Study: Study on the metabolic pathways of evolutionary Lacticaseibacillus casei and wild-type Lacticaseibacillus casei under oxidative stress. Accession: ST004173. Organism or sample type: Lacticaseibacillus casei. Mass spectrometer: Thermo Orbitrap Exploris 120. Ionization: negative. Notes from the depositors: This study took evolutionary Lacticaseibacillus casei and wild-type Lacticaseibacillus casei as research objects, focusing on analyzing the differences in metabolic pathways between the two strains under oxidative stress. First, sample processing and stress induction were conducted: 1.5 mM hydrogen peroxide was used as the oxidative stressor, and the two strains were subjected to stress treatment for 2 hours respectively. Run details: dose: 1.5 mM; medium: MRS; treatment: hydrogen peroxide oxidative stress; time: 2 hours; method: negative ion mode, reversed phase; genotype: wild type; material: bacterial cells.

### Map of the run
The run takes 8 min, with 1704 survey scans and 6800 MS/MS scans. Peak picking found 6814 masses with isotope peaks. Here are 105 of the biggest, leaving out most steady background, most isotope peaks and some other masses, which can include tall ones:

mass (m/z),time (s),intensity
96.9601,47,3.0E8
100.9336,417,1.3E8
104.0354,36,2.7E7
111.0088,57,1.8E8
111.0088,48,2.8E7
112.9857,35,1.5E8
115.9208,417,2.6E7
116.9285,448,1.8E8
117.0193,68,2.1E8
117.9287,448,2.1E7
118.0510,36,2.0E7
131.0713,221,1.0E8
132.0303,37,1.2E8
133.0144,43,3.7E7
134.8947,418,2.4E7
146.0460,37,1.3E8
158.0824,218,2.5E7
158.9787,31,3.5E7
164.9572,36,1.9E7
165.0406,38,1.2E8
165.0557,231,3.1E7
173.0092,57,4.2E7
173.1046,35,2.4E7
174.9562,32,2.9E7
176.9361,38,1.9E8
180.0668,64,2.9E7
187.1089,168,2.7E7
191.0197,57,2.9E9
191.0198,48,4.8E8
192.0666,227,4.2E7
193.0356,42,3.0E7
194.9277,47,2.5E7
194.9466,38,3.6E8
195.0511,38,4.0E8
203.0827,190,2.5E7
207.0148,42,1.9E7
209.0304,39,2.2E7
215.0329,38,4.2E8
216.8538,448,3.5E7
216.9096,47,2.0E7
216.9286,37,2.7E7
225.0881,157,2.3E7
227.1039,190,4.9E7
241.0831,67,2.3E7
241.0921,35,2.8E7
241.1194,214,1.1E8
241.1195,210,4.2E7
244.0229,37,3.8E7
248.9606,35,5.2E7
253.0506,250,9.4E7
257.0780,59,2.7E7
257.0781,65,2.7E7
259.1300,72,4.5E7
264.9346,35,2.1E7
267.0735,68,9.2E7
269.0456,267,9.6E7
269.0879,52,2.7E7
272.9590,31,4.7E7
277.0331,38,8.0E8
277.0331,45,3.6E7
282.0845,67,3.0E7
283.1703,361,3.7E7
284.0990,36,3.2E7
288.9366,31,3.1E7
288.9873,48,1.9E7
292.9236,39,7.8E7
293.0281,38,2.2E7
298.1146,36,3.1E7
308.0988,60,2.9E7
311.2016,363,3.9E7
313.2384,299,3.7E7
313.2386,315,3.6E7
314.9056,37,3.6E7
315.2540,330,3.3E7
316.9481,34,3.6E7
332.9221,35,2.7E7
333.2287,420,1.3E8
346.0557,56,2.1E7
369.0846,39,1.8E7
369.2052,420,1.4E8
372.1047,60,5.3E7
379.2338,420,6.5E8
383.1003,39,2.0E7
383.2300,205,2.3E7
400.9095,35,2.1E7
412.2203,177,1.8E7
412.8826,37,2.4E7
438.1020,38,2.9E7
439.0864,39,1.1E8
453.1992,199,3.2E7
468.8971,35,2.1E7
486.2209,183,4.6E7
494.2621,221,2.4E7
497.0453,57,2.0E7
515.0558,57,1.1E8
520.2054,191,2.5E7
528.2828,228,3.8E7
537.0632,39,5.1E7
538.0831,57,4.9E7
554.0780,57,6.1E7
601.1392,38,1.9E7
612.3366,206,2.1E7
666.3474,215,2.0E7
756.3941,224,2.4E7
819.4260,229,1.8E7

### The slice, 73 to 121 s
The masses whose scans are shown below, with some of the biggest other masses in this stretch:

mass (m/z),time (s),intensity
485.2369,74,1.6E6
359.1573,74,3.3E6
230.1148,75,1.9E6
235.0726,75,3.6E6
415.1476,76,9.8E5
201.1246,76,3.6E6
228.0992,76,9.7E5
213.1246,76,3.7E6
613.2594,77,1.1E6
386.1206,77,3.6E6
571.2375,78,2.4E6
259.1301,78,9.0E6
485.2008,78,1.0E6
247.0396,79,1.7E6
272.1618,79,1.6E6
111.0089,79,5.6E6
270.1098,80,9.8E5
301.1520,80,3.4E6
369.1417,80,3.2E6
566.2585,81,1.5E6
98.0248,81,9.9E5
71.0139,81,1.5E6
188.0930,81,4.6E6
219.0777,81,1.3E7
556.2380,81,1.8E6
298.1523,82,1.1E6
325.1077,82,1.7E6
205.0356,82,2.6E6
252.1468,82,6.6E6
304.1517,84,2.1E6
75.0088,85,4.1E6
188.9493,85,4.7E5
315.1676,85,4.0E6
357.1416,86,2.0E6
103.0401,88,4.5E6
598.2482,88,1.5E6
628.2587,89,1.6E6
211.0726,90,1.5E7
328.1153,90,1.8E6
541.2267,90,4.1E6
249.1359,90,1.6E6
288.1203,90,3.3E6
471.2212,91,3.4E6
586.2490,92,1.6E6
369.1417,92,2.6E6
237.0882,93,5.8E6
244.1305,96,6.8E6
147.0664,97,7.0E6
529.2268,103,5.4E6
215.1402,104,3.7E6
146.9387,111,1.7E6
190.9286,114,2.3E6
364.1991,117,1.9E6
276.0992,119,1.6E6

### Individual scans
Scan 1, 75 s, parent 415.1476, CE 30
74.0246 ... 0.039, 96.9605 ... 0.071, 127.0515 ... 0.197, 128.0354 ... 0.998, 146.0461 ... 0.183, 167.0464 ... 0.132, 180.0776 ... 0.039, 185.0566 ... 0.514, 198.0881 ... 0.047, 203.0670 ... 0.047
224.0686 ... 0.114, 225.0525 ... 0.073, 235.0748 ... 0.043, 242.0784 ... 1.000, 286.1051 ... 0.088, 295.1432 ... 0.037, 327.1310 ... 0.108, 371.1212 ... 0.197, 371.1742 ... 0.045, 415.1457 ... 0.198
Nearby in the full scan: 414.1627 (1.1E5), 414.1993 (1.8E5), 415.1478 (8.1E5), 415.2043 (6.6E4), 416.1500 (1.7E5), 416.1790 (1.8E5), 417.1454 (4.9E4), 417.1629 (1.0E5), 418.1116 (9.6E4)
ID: Ion formula C16H23N4O9-; adduct and structure open.
Peak formulas, by exact mass: m/z 415.1457 precursor; m/z 371.1212 C14H19N4O8- (loss of C2H4O); m/z 327.1310 C13H19N4O6- (loss of C3H4O3); m/z 286.1051 C11H16N3O6- (loss of C5H7NO3); m/z 242.0784 C9H12N3O5- (loss of C7H11NO4); m/z 225.0525 C9H9N2O5- (loss of C7H14N2O4); m/z 224.0686 C9H10N3O4- (loss of C7H13NO5); m/z 203.0670 C7H11N2O5-; m/z 198.0881 C8H12N3O3-; m/z 185.0566 C7H9N2O4-; m/z 167.0464 C7H7N2O3-; m/z 146.0461 C5H8NO4-; m/z 128.0354 C5H6NO3-; m/z 127.0515 C5H7N2O2-

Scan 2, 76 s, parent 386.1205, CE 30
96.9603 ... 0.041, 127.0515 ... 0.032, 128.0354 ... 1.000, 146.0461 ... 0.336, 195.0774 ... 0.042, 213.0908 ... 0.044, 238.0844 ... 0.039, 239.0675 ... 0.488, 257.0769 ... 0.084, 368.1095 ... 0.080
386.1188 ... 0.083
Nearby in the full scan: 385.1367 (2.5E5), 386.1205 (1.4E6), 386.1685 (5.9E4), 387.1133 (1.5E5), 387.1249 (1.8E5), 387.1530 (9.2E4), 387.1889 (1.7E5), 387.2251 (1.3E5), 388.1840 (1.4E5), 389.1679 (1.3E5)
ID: Ion formula C15H20N3O9-; adduct and structure open.
Peak formulas, by exact mass: m/z 386.1188 precursor; m/z 368.1095 C15H18N3O8- (loss of H2O); m/z 239.0675 C10H11N2O5- (loss of C5H9NO4); m/z 195.0774 C9H11N2O3- (loss of C6H9NO6); m/z 146.0461 C5H8NO4-; m/z 128.0354 C5H6NO3-

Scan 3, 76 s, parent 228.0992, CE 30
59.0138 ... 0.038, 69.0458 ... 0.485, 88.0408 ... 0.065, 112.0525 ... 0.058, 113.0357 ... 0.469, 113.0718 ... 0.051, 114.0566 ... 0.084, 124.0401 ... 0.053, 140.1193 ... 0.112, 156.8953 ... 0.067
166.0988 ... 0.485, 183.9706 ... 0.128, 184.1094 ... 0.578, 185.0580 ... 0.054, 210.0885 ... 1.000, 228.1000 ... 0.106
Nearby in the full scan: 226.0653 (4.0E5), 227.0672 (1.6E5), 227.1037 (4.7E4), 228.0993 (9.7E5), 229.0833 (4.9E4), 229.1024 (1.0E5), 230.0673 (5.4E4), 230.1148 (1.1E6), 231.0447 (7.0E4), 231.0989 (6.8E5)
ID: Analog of Pro-Gln (NC(=O)CCC(NC(=O)C1CCCN1)C(=O)O); mass difference -14.0157, -CH2. So [M-H]- of C9H15N3O4. The link is tentative.
Peak formulas, by exact mass: m/z 228.1000 precursor; m/z 210.0885 C9H12N3O3- (loss of H2O); m/z 184.1094 C8H14N3O2- (loss of CO2); m/z 166.0988 C8H12N3O- (loss of CH2O3); m/z 114.0566 C5H8NO2- (loss of C4H6N2O2); m/z 113.0718 C5H9N2O- (loss of C4H5NO3); m/z 113.0357 C4H5N2O2- (loss of C5H9NO2); m/z 69.0458 C3H5N2- (loss of C6H9NO4)

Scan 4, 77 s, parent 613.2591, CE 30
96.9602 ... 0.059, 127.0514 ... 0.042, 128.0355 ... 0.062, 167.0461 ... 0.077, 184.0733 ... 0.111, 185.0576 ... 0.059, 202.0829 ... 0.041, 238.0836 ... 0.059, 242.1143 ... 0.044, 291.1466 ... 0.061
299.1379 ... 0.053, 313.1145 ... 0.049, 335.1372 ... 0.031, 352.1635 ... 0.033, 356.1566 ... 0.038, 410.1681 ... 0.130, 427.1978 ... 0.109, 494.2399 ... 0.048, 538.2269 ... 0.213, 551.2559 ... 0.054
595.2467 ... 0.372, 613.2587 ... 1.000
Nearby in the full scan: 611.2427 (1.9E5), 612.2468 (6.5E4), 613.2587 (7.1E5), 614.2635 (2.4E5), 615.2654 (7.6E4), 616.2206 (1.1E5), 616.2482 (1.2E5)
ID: Ion C24H37N8O11-, likely [M-H]- of C24H38N8O11; structure open. Likely class: Polypeptides.
Peak formulas, by exact mass: m/z 613.2587 precursor; m/z 595.2467 C24H35N8O10- (loss of H2O); m/z 538.2269 C22H32N7O9- (loss of C2H5NO2); m/z 352.1635 C15H22N5O5-; m/z 335.1372 C16H15N8O-; m/z 299.1379 C13H15N8O-; m/z 291.1466 C14H19N4O3-; m/z 242.1143 C10H16N3O4-; m/z 238.0836 C10H12N3O4-; m/z 202.0829 C7H12N3O4-; m/z 184.0733 C7H10N3O3-; m/z 167.0461 C7H7N2O3-; m/z 128.0355 C5H6NO3-; m/z 127.0514 C5H7N2O2-

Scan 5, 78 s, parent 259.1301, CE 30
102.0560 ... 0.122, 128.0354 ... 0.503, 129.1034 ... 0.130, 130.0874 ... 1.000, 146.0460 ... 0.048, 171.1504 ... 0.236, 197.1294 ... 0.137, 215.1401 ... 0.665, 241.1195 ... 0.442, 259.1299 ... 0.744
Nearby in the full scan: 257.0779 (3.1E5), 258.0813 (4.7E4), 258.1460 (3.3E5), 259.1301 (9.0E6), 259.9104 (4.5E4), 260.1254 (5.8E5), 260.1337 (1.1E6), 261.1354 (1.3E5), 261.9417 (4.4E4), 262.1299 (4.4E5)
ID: Ion formula C11H19N2O5-; adduct and structure open. Likely class: Carboxylic acids and derivatives.
Peak formulas, by exact mass: m/z 259.1299 precursor; m/z 241.1195 C11H17N2O4- (loss of H2O); m/z 215.1401 C10H19N2O3- (loss of CO2); m/z 197.1294 C10H17N2O2- (loss of CH2O3); m/z 171.1504 C9H19N2O- (loss of C2O4); m/z 146.0460 C5H8NO4- (loss of C6H11NO); m/z 130.0874 C6H12NO2- (loss of C5H7NO3); m/z 129.1034 C6H13N2O- (loss of C5H6O4); m/z 128.0354 C5H6NO3- (loss of C6H13NO2); m/z 102.0560 C4H8NO2- (loss of C7H11NO3)

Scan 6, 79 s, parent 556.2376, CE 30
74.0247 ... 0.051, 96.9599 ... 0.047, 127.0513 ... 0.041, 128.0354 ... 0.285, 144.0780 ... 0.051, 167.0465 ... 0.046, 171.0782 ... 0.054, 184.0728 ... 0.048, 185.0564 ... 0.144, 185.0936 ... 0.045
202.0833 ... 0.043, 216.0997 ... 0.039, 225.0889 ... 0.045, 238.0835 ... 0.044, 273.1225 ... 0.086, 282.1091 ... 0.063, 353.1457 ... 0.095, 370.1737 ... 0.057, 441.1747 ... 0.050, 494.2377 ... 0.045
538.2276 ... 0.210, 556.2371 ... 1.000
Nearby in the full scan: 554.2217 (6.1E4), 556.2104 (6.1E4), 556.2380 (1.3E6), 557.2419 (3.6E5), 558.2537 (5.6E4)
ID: Ion formula C22H34N7O10-; adduct and structure open.
Peak formulas, by exact mass: m/z 556.2371 precursor; m/z 538.2276 C22H32N7O9- (loss of H2O); m/z 494.2377 C21H32N7O7- (loss of CH2O3); m/z 441.1747 C17H25N6O8- (loss of C5H9NO2); m/z 370.1737 C15H24N5O6- (loss of C7H10N2O4); m/z 282.1091 C12H16N3O5-; m/z 238.0835 C10H12N3O4-; m/z 202.0833 C7H12N3O4-; m/z 185.0936 C8H13N2O3-; m/z 185.0564 C7H9N2O4-; m/z 184.0728 C7H10N3O3-; m/z 171.0782 C7H11N2O3-; m/z 167.0465 C7H7N2O3-; m/z 144.0780 C5H10N3O2-; m/z 128.0354 C5H6NO3-; m/z 127.0513 C5H7N2O2-; m/z 74.0247 C2H4NO2-

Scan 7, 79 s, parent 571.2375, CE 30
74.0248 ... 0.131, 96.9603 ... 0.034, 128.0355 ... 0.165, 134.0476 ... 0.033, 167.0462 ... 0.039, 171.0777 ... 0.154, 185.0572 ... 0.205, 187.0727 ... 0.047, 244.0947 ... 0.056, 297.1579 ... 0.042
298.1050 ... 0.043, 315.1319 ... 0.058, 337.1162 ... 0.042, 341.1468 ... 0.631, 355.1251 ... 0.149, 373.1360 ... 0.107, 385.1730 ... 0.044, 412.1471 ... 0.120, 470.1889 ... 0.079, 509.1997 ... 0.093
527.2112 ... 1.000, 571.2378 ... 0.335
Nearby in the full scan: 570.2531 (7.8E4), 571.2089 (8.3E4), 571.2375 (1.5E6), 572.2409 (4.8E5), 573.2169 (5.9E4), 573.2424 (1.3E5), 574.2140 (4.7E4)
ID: Ion C23H35N6O11-, likely [M-H]- of C23H36N6O11; structure open.
Peak formulas, by exact mass: m/z 571.2378 precursor; m/z 527.2112 C21H31N6O10- (loss of C2H4O); m/z 509.1997 C21H29N6O9- (loss of C2H6O2); m/z 470.1889 C19H28N5O9- (loss of C4H7NO2); m/z 412.1471 C16H22N5O8- (loss of C7H13NO3); m/z 385.1730 C16H25N4O7- (loss of C7H10N2O4); m/z 373.1360 C14H21N4O8- (loss of C9H14N2O3); m/z 341.1468 C14H21N4O6-; m/z 337.1162 C14H17N4O6-; m/z 315.1319 C12H19N4O6-; m/z 298.1050 C12H16N3O6-; m/z 244.0947 C9H14N3O5-; m/z 187.0727 C7H11N2O4-; m/z 171.0777 C7H11N2O3-; m/z 128.0355 C5H6NO3-; m/z 74.0248 C2H4NO2-

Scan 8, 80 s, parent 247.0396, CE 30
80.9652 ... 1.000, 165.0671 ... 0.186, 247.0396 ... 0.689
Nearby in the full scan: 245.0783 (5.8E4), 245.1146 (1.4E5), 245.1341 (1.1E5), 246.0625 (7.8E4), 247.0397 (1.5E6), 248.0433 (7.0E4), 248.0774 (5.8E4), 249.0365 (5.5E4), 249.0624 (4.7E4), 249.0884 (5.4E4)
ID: Ion C8H11N2O5S-, likely [M-H]- of C8H12N2O5S; structure open.
Peak formulas, by exact mass: m/z 247.0396 precursor; m/z 165.0671 C8H9N2O2- (loss of H2O3S); m/z 80.9652 HO3S- (loss of C8H10N2O2)

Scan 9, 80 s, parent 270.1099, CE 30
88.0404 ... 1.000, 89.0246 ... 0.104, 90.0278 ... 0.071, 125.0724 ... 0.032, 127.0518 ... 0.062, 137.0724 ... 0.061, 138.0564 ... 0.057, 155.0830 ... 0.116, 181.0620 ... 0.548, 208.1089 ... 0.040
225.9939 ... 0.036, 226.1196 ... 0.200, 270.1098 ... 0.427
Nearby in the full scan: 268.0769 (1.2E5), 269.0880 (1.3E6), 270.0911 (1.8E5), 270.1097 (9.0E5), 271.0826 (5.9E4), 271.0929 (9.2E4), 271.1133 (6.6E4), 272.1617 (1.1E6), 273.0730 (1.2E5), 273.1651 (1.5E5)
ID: Ion formula C11H16N3O5-; adduct and structure open.
Peak formulas, by exact mass: m/z 270.1098 precursor; m/z 226.1196 C10H16N3O3- (loss of CO2); m/z 208.1089 C10H14N3O2- (loss of CH2O3); m/z 181.0620 C8H9N2O3- (loss of C3H7NO2); m/z 155.0830 C7H11N2O2- (loss of C4H5NO3); m/z 138.0564 C7H8NO2- (loss of C4H8N2O3); m/z 137.0724 C7H9N2O- (loss of C4H7NO4); m/z 127.0518 C5H7N2O2- (loss of C6H9NO3); m/z 89.0246 C3H5O3- (loss of C8H11N3O2); m/z 88.0404 C3H6NO2- (loss of C8H10N2O3)

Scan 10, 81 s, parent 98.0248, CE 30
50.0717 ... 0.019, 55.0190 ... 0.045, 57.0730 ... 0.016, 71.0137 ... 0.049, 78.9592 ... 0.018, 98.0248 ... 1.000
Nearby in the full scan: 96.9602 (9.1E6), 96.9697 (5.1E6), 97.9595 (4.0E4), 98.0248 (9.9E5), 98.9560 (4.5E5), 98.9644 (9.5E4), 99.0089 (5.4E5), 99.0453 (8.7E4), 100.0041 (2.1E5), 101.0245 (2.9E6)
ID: Ion C4H4NO2-, likely [M-H]- of C4H5NO2; structure open.
Peak formulas, by exact mass: m/z 98.0248 precursor; m/z 71.0137 C3H3O2- (loss of HCN); m/z 55.0190 C3H3O- (loss of HNCO)

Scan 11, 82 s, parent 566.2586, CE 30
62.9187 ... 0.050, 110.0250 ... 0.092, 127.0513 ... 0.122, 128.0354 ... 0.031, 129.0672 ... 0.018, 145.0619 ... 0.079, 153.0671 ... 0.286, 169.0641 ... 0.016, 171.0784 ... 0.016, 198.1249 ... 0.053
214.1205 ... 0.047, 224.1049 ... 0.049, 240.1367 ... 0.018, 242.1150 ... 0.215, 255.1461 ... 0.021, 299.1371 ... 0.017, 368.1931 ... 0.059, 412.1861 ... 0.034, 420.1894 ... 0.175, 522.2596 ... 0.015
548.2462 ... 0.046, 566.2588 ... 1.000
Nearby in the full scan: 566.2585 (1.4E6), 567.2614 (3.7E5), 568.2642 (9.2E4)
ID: Ion C24H36N7O9-, likely [M-H]- of C24H37N7O9; structure open.
Peak formulas, by exact mass: m/z 566.2588 precursor; m/z 548.2462 C24H34N7O8- (loss of H2O); m/z 420.1894 C19H26N5O6- (loss of C5H10N2O3); m/z 255.1461 C11H19N4O3-; m/z 242.1150 C10H16N3O4-; m/z 224.1049 C10H14N3O3-; m/z 214.1205 C9H16N3O3-; m/z 198.1249 C9H16N3O2-; m/z 171.0784 C7H11N2O3-; m/z 153.0671 C7H9N2O2-; m/z 145.0619 C5H9N2O3-; m/z 129.0672 C5H9N2O2-; m/z 128.0354 C5H6NO3-; m/z 127.0513 C5H7N2O2-; m/z 110.0250 C5H4NO2-

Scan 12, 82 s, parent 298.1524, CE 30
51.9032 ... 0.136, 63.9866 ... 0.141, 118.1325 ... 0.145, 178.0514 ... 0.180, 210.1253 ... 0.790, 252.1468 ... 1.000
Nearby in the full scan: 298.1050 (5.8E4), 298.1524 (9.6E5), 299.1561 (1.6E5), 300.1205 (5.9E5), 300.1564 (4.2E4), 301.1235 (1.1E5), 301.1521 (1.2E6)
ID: Ion formula C12H20N5O4-; adduct and structure open.
Peak formulas, by exact mass: m/z 252.1468 C11H18N5O2- (loss of CH2O2); m/z 210.1253 C10H16N3O2- (loss of C2H4N2O2); m/z 178.0514 C9H8NO3- (loss of C3H12N4O)

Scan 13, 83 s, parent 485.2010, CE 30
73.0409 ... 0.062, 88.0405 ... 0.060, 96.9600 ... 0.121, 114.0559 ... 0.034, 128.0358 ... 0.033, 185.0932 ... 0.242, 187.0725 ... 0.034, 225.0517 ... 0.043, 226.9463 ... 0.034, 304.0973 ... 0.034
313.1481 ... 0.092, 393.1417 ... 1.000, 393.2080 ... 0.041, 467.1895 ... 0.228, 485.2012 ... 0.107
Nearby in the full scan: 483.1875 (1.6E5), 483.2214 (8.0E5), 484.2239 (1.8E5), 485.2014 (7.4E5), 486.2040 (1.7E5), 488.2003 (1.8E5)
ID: Neutral losses: H2O to 467.1895. Fragments with one fitting formula: 88.0405 C3H6NO2-, 73.0409 C2H5N2O-.

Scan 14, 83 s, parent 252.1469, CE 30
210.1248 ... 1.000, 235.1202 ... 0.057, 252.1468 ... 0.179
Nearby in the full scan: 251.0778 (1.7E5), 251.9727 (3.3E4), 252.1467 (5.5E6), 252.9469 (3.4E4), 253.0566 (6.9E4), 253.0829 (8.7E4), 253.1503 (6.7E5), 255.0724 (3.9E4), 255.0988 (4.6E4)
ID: Tentatively Verpacamide A, NC(N)=NCCCC1NC(=O)C2CCCN2C1=O or a related isomer (C11H19N5O2, [M-H]-).
Peak formulas, by exact mass: m/z 252.1468 precursor; m/z 235.1202 C11H15N4O2- (loss of NH3); m/z 210.1248 C10H16N3O2- (loss of CH2N2)

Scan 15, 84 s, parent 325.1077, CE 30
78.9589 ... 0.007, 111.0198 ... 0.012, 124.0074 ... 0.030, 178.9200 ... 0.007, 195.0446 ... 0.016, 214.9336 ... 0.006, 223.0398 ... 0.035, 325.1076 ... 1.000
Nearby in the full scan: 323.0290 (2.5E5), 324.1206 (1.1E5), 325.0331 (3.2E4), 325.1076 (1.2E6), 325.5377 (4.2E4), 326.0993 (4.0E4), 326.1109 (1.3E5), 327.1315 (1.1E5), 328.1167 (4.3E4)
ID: [M-H]- of C11H22N2O7S, probably CC(C)(CO)C(O)C(=O)NCCC(=O)NCCS(=O)(=O)O. Likely class: Carboxylic acids and derivatives.
Peak formulas, by exact mass: m/z 325.1076 precursor; m/z 223.0398 C6H11N2O5S- (loss of C5H10O2); m/z 195.0446 C5H11N2O4S- (loss of C6H10O3); m/z 124.0074 C2H6NO3S- taurine; m/z 111.0198 C4H3N2O2-
Possible structures for C11H22N2O7S [M-H]- (probability): CC(C)(CO)C(O)C(=O)NCCC(=O)NCCS(=O)(=O)O 0.78; other 0.22

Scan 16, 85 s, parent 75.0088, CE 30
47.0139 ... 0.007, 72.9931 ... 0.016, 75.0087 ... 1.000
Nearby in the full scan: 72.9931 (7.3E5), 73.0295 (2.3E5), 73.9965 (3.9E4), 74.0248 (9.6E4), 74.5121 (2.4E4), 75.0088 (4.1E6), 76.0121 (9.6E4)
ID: Ion formula C2H3O3-; adduct and structure open. Possibly formed in the source.

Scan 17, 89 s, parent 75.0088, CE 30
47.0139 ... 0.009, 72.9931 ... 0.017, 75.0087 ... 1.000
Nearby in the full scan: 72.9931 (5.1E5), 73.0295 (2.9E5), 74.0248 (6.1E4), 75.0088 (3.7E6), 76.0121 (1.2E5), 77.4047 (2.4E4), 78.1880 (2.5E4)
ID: Ion formula C2H3O3-; adduct and structure open. Possibly formed in the source.

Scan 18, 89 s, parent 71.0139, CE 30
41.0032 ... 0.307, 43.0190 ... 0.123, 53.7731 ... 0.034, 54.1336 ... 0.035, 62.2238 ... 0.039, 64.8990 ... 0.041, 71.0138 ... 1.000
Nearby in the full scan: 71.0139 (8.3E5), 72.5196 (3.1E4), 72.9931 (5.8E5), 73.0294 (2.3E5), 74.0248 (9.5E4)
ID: Ion C3H3O2-, likely [M-H]- of C3H4O2; structure open.
Peak formulas, by exact mass: m/z 71.0138 precursor; m/z 43.0190 C2H3O- (loss of CO); m/z 41.0032 C2HO- (loss of CH2O)
Possible structures for C3H4O2 [M-H]- (probability): Acrylic acid, C=CC(=O)O 0.04; 2H-oxet-3-ol, OC1=COC1 0.04; oxiren-2-ylmethanol, OCC1=CO1 0.04; beta-propiolactone, O=C1CCO1 0.03; other 0.85

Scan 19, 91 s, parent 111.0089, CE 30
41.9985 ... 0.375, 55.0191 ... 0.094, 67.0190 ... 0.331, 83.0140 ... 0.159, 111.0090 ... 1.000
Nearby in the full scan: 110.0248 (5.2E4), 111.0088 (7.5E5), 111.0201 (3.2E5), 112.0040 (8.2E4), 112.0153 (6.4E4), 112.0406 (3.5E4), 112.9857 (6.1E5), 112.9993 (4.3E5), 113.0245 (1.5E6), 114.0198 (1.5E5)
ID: Ion C5H3O3-, likely [M-H]- of C5H4O3; structure open.
Peak formulas, by exact mass: m/z 111.0090 precursor; m/z 83.0140 C4H3O2- (loss of CO); m/z 67.0190 C4H3O- (loss of CO2); m/z 55.0191 C3H3O- (loss of C2O2)
Possible structures for C5H4O3 [M-H]- (probability): 5-hydroxyfuran-2-carbaldehyde, O=Cc1ccc(O)o1 0.12; 5-hydroxypyran-2-one, O=c1ccc(O)co1 0.04; 3-hydroxy-2H-pyran-2-one, O=c1occcc1O 0.04; other 0.80

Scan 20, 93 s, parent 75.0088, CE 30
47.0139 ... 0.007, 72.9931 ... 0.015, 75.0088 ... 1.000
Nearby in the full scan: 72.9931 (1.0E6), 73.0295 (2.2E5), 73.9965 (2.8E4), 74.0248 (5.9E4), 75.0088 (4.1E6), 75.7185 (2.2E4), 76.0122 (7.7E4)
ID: Ion formula C2H3O3-; adduct and structure open. Possibly formed in the source.

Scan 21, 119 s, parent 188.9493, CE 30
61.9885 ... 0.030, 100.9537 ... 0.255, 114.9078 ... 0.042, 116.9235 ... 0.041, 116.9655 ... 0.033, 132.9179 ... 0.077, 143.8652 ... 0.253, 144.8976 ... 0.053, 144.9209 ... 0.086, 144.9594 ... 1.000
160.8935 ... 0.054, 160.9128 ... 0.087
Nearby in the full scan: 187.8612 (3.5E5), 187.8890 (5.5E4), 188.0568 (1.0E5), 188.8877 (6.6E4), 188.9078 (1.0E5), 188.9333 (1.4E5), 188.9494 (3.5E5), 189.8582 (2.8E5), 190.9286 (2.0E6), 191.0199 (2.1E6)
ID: Reads as inorganic or metal-containing ion. The spectrum may be mixed.

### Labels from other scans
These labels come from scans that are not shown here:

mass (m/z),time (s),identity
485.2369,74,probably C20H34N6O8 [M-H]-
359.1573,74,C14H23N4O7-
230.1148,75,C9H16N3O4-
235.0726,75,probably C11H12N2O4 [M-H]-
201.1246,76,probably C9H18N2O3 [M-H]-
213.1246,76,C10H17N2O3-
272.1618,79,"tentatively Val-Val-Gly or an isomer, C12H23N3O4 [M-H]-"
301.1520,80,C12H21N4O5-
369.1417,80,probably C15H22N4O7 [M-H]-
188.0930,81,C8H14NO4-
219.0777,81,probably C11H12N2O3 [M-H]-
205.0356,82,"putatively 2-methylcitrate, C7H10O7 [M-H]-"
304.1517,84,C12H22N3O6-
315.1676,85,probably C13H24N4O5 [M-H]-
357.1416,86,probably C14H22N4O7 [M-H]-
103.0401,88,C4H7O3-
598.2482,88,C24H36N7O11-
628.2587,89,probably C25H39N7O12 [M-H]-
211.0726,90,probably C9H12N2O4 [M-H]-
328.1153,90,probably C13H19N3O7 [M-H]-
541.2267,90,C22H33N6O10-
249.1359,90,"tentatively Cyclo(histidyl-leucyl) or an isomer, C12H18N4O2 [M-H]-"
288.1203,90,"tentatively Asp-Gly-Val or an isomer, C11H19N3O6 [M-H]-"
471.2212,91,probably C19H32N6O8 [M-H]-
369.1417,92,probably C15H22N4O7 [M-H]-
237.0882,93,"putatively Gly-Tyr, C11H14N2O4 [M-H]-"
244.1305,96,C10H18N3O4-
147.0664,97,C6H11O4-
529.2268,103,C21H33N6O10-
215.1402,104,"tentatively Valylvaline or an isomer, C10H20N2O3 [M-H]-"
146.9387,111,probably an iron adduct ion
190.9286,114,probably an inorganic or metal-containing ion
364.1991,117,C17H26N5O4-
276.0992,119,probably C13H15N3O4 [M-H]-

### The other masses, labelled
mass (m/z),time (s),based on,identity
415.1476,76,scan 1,C16H23N4O9-
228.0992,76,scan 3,probably C9H15N3O4 [M-H]-
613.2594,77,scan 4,probably C24H38N8O11 [M-H]-
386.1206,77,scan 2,C15H20N3O9-
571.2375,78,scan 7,probably C23H36N6O11 [M-H]-
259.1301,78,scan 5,C11H19N2O5-
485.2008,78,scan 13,unknown
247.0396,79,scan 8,probably C8H12N2O5S [M-H]-
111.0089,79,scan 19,probably C5H4O3 [M-H]-
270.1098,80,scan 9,C11H16N3O5-
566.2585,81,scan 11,probably C24H37N7O9 [M-H]-
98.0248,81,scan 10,probably C4H5NO2 [M-H]-
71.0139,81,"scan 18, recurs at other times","probably C3H4O2 [M-H]- (perhaps background, or a peak's tail)"
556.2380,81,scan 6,C22H34N7O10-
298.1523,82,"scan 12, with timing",probably [M+HCOO]- of the molecule that gives 252.1468 (tentatively Verpacamide A or an isomer)
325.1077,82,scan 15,"likely CC(C)(CO)C(O)C(=O)NCCC(=O)NCCS(=O)(=O)O, C11H22N2O7S [M-H]-"
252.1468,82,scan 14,"tentatively Verpacamide A or an isomer, C11H19N5O2 [M-H]-"
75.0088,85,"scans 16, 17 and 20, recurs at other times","probably C2H3O3- (perhaps background, or a peak's tail)"
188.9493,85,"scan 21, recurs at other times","probably an inorganic or metal-containing ion (perhaps background, or a peak's tail)"
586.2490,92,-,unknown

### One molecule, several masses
- At 82 s, 2 masses probably come from one molecule, tentatively Verpacamide A or an isomer (C11H19N5O2): 252.1468 [M-H]- and 298.1523 [M+HCOO]-.